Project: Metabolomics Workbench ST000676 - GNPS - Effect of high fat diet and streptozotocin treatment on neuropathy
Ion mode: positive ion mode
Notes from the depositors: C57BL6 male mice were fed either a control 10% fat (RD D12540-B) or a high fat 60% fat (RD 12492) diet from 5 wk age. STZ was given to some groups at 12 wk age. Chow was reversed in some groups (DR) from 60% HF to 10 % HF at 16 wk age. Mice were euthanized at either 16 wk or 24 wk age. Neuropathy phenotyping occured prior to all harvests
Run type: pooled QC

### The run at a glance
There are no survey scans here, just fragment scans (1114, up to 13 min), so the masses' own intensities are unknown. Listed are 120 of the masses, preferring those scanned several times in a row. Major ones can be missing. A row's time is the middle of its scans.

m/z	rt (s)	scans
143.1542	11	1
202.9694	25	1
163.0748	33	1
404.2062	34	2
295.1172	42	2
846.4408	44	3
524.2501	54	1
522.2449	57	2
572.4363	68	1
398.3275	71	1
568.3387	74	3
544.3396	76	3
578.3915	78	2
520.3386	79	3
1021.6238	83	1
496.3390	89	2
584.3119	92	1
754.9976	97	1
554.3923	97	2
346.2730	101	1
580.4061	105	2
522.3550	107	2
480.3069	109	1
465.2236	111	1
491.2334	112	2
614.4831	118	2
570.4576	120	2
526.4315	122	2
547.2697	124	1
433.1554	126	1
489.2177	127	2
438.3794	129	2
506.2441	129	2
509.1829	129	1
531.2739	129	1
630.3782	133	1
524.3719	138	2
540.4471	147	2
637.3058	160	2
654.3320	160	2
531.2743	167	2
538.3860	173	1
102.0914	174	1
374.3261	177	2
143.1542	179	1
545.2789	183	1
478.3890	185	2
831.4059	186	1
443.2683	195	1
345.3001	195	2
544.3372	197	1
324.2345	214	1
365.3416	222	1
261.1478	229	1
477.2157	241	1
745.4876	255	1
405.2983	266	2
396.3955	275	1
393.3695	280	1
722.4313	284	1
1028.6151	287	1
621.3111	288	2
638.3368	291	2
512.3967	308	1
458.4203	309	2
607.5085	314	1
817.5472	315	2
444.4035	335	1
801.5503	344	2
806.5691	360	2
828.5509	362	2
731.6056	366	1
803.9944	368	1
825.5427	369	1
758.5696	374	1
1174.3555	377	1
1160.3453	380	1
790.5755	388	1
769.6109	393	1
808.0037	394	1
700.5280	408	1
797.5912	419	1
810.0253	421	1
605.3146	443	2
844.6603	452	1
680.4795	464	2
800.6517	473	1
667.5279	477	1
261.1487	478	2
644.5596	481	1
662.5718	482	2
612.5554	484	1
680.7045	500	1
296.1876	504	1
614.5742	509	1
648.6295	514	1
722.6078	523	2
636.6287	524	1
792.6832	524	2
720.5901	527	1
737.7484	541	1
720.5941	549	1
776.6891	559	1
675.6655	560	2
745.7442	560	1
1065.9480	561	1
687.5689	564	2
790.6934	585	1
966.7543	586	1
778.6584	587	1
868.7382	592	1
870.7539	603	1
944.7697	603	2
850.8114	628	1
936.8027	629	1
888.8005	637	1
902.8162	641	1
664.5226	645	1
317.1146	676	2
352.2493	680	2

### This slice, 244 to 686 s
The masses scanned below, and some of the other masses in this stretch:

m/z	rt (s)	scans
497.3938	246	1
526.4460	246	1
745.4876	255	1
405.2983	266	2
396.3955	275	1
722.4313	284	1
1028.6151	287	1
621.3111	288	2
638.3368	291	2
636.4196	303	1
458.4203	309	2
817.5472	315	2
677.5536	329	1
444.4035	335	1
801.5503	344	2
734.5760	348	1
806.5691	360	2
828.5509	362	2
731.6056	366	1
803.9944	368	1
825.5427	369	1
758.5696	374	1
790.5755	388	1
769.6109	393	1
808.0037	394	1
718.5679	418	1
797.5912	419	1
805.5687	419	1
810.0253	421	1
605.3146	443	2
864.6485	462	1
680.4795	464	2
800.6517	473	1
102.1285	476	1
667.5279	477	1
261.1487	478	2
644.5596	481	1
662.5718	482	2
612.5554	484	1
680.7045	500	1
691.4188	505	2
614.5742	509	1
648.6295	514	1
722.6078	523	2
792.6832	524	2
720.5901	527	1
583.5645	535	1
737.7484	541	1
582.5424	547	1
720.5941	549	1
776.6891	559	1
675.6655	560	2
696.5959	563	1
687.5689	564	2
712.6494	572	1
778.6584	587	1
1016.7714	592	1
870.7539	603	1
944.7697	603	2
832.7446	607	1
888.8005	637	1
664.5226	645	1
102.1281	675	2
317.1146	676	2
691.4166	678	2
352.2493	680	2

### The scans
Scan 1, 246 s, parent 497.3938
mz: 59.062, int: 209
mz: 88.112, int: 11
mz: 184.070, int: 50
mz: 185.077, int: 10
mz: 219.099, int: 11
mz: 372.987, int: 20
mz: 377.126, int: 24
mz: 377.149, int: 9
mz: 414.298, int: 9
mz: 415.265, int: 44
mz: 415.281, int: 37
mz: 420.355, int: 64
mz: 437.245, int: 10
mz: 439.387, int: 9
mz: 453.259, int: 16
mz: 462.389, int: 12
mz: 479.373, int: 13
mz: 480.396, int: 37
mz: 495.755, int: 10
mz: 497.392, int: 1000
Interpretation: The ion is C28H53N2O5+. This ion alone may not settle the call.

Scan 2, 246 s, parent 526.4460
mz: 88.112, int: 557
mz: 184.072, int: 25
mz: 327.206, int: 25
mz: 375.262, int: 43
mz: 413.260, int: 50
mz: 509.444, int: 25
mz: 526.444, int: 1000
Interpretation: Low-mass fragments fit 88.112 C5H14N+. Formula candidates: C31H60NO5+, score 0.38. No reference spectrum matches.

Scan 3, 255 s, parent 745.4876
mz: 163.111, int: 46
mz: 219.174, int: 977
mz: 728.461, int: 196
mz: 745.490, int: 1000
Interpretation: Tentatively CC(C)(C)c1cc(Cn2c(=O)n(Cc3cc(C(C)(C)C)c(O)c(C(C)(C)C)c3)c(=O)n(Cc3cc(C(C)(C)C)c(O)c(C(C)(C)C)c3)c2=O)ccc1O (C44H61N3O6, [M+NH4]+). Confidence 0.67. Class: Benzene and substituted derivatives.
Chance of each structure for C44H61N3O6 [M+NH4]+: CC(C)(C)c1cc(Cn2c(=O)n(Cc3cc(C(C)(C)C)c(O)c(C(C)(C)C)c3)c(=O)n(Cc3cc(C(C)(C)C)c(O)c(C(C)(C)C)c3)c2=O)ccc1O, p=67% | something else, p=33%
Peak formulas, by exact mass: 163.111 C11H15O+ | 219.174 C15H23O+ | 728.461 C44H62N3O6+ (loss of NH3) | 745.490 C44H65N4O6+ (precursor)

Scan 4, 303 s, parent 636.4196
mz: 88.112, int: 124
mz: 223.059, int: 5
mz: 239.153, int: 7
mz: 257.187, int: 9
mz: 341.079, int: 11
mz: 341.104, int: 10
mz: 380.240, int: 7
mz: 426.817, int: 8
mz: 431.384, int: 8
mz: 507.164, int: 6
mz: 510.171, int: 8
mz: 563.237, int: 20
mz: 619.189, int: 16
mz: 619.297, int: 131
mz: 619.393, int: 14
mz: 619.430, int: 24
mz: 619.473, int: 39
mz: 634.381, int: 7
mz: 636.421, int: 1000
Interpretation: Losses from the precursor: NH3 to 619.393. Low-mass fragments fit 88.112 C5H14N+. Formula: undetermined. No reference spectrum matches.

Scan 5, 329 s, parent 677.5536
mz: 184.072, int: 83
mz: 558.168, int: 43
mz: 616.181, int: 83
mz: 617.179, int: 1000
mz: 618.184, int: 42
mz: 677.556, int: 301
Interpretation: Ion formula probably C37H78N2O6P+. This scan alone may not settle the call.

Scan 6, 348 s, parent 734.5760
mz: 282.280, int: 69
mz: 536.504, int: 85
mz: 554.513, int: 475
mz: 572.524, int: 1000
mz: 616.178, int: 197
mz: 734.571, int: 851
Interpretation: Tentative: HexCer 34:0;O4 (C40H79NO10, [M+H]+). Belongs to hexosylceramide.
Peak formulas, by exact mass: 282.280 C18H36NO+ | 536.504 C34H66NO3+ (loss of C6H14O7) | 554.513 C34H68NO4+ (loss of C6H12O6) | 572.524 C34H70NO5+ (loss of C6H10O5) | 734.571 C40H80NO10+ (precursor)

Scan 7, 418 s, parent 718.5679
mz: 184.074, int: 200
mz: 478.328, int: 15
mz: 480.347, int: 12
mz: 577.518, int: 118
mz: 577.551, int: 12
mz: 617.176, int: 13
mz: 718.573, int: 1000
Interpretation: The ion is C40H81NO7P+. Confidence 0.99. Class: Glycerophospholipids.
Peak formulas, by exact mass: 184.074 C5H15NO4P+ | 478.328 C24H49NO6P+ | 480.347 C24H51NO6P+ | 577.518 C37H69O4+ | 718.573 C40H81NO7P+ (precursor)

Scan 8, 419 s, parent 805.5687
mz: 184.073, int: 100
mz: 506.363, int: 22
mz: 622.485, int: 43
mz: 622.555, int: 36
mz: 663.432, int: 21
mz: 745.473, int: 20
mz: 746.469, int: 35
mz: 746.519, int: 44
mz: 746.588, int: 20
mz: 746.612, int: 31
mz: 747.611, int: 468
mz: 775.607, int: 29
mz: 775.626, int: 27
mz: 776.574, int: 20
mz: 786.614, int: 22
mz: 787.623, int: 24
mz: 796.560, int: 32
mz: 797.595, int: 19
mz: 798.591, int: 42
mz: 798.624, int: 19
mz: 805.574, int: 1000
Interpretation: Ion formula probably C45H83NaO8P+. This ion alone may not settle the call.

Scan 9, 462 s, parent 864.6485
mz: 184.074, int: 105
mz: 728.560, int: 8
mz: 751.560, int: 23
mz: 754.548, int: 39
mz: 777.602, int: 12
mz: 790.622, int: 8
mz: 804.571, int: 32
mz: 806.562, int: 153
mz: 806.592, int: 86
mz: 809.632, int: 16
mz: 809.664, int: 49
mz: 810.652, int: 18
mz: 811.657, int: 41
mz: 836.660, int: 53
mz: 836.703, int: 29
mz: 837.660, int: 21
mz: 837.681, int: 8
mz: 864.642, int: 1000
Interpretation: Level 3: PC 42:5 | C50H90NO8P | [M+H]+.
Peak formulas, by exact mass: 184.074 C5H15NO4P+ | 751.560 C44H80O7P+ (loss of C6H11NO) | 754.548 C43H79O8P+• | 804.571 C47H81O8P+• | 809.632 C47H88NO7P+• | 810.652 C48H91O7P+• | 864.642 C50H91NO8P+ (precursor)

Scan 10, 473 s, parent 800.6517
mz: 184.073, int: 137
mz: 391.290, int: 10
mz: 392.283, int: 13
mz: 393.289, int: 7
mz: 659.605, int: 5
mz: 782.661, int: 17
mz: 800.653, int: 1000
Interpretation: [M+H]+ of PC O-38:2, C46H90NO7P (rule-based lipid annotation). Sum composition; the individual chains are not resolved.
Peak formulas, by exact mass: 184.073 C5H15NO4P+ | 800.653 C46H91NO7P+ (precursor)

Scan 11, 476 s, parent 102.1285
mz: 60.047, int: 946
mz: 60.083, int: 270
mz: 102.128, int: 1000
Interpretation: Ion formula probably C6H16N+. Some main peaks are unassigned, so the spectrum may be mixed.

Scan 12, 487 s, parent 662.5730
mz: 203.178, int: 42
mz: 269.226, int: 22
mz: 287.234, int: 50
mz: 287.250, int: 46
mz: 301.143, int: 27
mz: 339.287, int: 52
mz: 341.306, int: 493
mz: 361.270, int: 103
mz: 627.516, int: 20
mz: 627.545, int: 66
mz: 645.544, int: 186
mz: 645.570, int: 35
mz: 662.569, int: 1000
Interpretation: Ion formula probably C41H76NO5+.
Peak formulas, by exact mass: 203.178 C15H23+ | 269.226 C20H29+ | 341.306 C21H41O3+ | 645.544 C41H73O5+ (loss of NH3) | 662.569 C41H76NO5+ (precursor)

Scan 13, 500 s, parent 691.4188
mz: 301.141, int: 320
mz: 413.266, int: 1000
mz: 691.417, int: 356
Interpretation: The ion is C40H60NaO8+. This scan alone may not settle the call. Confidence 0.90.
Peak formulas, by exact mass: 301.141 C16H22NaO4+ | 691.417 C40H60NaO8+ (precursor)

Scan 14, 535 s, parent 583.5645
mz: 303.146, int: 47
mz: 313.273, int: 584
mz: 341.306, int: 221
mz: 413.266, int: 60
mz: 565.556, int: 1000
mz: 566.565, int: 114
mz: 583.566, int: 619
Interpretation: The ion is C37H75O4+. Confidence 1.00. Class: Glycerolipids.
Peak formulas, by exact mass: 313.273 C19H37O3+ | 341.306 C21H41O3+ | 565.556 C37H73O3+ (loss of H2O) | 583.566 C37H75O4+ (precursor)

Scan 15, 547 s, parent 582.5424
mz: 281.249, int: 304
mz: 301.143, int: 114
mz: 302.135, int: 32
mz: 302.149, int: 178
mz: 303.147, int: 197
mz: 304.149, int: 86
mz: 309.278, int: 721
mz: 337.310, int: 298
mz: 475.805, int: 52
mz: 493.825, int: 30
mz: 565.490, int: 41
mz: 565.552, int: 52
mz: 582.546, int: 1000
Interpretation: Likely formula C36H68O4 ([M+NH4]+, ion C36H72NO4+). Confidence 0.94.
Peak formulas, by exact mass: 281.249 C18H33O2+ | 309.278 C20H37O2+ | 337.310 C22H41O2+ | 582.546 C36H72NO4+ (precursor)

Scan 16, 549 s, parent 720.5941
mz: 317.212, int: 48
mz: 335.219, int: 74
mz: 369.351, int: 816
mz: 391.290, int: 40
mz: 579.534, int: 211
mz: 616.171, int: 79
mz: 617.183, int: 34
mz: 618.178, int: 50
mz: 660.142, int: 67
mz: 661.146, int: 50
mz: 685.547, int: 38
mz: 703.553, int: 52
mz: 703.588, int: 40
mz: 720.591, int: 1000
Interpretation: Likely formula C47H74O4 ([M+NH4]+, ion C47H78NO4+). Confidence 0.94. Class: Steroids and steroid derivatives.
Chance of each structure for C47H74O4 [M+NH4]+: CCCCCC(O)C=CC1C(=O)C=CC1CC=CCCCC(=O)OC1CCC2(C)C(=CCC3C2CCC2(C)C(C(C)CCCC(C)C)CCC32)C1, p=53% | something else, p=47%
Peak formulas, by exact mass: 317.212 C20H29O3+ | 369.351 C27H45+ | 579.534 C37H71O4+ (loss of C10H7N) | 720.591 C47H78NO4+ (precursor)

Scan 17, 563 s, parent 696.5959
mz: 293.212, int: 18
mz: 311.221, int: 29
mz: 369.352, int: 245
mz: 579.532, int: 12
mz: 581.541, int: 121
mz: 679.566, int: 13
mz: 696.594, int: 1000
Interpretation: Ion formula probably C45H78NO4+. This scan alone may not settle the call. Confidence 0.83.
Peak formulas, by exact mass: 293.212 C18H29O3+ | 311.221 C18H31O4+ | 369.352 C27H45+ | 579.532 C37H71O4+ (loss of C8H7N) | 679.566 C45H75O4+ (loss of NH3) | 696.594 C45H78NO4+ (precursor)

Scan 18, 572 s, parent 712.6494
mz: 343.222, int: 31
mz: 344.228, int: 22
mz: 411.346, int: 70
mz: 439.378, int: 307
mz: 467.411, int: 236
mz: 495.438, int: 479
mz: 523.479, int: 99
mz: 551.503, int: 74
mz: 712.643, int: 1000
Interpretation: Ion formula probably C43H86NO6+.
Peak formulas, by exact mass: 411.346 C25H47O4+ | 439.378 C27H51O4+ | 467.411 C29H55O4+ | 495.438 C31H59O4+ | 551.503 C35H67O4+ (loss of C8H19NO2) | 712.643 C43H86NO6+ (precursor)

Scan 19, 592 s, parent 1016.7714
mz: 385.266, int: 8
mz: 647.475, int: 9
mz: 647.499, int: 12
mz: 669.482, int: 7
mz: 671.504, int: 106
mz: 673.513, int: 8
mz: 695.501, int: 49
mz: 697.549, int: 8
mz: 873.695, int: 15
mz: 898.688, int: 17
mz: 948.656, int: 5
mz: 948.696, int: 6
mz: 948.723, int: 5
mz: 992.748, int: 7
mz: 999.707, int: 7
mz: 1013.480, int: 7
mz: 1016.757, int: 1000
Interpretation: Ion formula probably C67H102NO6+.
Peak formulas, by exact mass: 671.504 C45H67O4+ | 695.501 C47H67O4+ | 948.723 C66H94NO3+

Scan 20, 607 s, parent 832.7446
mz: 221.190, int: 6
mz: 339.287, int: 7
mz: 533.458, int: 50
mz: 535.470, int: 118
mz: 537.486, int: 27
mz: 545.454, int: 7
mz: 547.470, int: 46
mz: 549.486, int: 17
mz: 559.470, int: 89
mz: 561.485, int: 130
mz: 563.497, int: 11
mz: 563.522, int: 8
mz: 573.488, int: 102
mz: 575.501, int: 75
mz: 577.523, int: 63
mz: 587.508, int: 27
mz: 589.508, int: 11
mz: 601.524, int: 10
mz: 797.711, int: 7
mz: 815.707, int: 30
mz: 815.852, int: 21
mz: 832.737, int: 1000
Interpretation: Ion formula probably C52H98NO6+.
Peak formulas, by exact mass: 221.190 C15H25O+ | 533.458 C34H61O4+ | 535.470 C34H63O4+ | 537.486 C34H65O4+ | 545.454 C35H61O4+ | 547.470 C35H63O4+ | 549.486 C35H65O4+ | 559.470 C36H63O4+ | 561.485 C36H65O4+ | 573.488 C37H65O4+ | 575.501 C37H67O4+ | 815.707 C52H95O6+ (loss of NH3) | 832.737 C52H98NO6+ (precursor)

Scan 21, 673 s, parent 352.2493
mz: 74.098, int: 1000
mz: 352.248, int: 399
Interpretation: Ion formula probably C20H34NO4+. This scan alone may not settle the call.

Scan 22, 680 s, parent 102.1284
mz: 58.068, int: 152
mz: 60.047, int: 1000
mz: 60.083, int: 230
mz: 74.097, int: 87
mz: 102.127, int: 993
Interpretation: Ion formula probably C6H16N+. Some main peaks are unassigned, so the spectrum may be mixed.

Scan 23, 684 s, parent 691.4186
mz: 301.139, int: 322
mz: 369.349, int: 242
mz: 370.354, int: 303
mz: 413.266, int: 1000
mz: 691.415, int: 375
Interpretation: Ion formula probably C40H60NaO8+. This scan alone may not settle the call. Confidence 0.85.
Peak formulas, by exact mass: 301.139 C16H22NaO4+ | 691.415 C40H60NaO8+ (precursor)

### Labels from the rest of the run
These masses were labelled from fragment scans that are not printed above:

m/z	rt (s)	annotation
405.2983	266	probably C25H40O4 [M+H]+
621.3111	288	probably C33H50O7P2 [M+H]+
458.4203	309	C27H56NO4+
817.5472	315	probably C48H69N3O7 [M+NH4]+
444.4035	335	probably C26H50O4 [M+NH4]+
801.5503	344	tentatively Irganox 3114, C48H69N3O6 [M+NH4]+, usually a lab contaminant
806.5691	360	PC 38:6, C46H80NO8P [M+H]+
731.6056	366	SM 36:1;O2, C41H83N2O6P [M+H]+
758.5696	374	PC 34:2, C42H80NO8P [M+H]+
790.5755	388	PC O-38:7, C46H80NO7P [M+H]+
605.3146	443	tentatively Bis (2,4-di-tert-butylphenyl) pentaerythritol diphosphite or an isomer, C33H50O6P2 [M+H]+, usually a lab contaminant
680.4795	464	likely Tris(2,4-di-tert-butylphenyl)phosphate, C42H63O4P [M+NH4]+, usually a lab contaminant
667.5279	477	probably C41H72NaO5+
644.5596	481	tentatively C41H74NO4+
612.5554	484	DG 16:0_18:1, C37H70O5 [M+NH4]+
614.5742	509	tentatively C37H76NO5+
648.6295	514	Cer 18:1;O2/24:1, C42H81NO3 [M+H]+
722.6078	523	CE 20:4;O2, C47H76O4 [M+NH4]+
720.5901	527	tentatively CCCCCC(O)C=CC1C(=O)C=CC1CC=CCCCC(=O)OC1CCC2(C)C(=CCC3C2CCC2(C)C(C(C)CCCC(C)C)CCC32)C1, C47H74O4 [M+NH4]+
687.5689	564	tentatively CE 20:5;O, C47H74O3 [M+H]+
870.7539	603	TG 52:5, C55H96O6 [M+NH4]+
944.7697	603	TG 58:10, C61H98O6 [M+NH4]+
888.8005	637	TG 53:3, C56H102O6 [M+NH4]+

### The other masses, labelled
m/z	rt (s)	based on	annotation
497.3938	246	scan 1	probably C28H53N2O5+
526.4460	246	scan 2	unassigned
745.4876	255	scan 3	tentatively CC(C)(C)c1cc(Cn2c(=O)n(Cc3cc(C(C)(C)C)c(O)c(C(C)(C)C)c3)c(=O)n(Cc3cc(C(C)(C)C)c(O)c(C(C)(C)C)c3)c2=O)ccc1O, C44H61N3O6 [M+NH4]+, usually a lab contaminant
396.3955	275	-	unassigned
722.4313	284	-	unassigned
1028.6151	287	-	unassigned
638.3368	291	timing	probably [M+NH4]+ of the molecule that gives 621.3111 (C33H50O7P2)
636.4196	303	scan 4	unassigned
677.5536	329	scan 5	tentatively C37H78N2O6P+
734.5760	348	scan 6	tentatively HexCer 34:0;O4 or an isomer, C40H79NO10 [M+H]+
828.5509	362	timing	probably [M+Na]+ of the molecule that gives 806.5691 (PC 38:6)
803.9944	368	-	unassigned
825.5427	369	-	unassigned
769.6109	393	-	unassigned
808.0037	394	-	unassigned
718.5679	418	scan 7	C40H81NO7P+
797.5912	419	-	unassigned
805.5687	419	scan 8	tentatively C45H83NaO8P+
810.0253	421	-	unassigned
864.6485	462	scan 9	PC 42:5, C50H90NO8P [M+H]+
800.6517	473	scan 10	PC O-38:2, C46H90NO7P [M+H]+
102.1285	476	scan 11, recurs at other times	tentatively C6H16N+ (the spectrum may be mixed) (perhaps background, or a peak's tail)
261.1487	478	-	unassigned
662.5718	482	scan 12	tentatively C41H76NO5+
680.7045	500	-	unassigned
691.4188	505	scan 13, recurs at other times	probably C40H60NaO8+ (perhaps background, or a peak's tail)
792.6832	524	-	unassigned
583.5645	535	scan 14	C37H75O4+
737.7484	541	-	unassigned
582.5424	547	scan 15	probably C36H68O4 [M+NH4]+
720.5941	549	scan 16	probably C47H74O4 [M+NH4]+
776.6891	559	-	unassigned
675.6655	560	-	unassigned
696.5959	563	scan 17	tentatively C45H78NO4+
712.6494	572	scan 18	tentatively C43H86NO6+
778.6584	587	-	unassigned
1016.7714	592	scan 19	tentatively C67H102NO6+
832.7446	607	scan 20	tentatively C52H98NO6+
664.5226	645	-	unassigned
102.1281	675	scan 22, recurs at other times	tentatively C6H16N+ (the spectrum may be mixed) (perhaps background, or a peak's tail)
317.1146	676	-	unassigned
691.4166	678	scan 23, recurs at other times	tentatively C40H60NaO8+ (perhaps background, or a peak's tail)
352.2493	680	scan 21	tentatively C20H34NO4+

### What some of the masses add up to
- At 288 s, 2 masses probably come from one molecule, C33H50O7P2: 621.3111 [M+H]+ and 638.3368 [M+NH4]+.
- At 360 s, 2 masses probably come from one molecule, PC 38:6 (C46H80NO8P): 806.5691 [M+H]+ and 828.5509 [M+Na]+.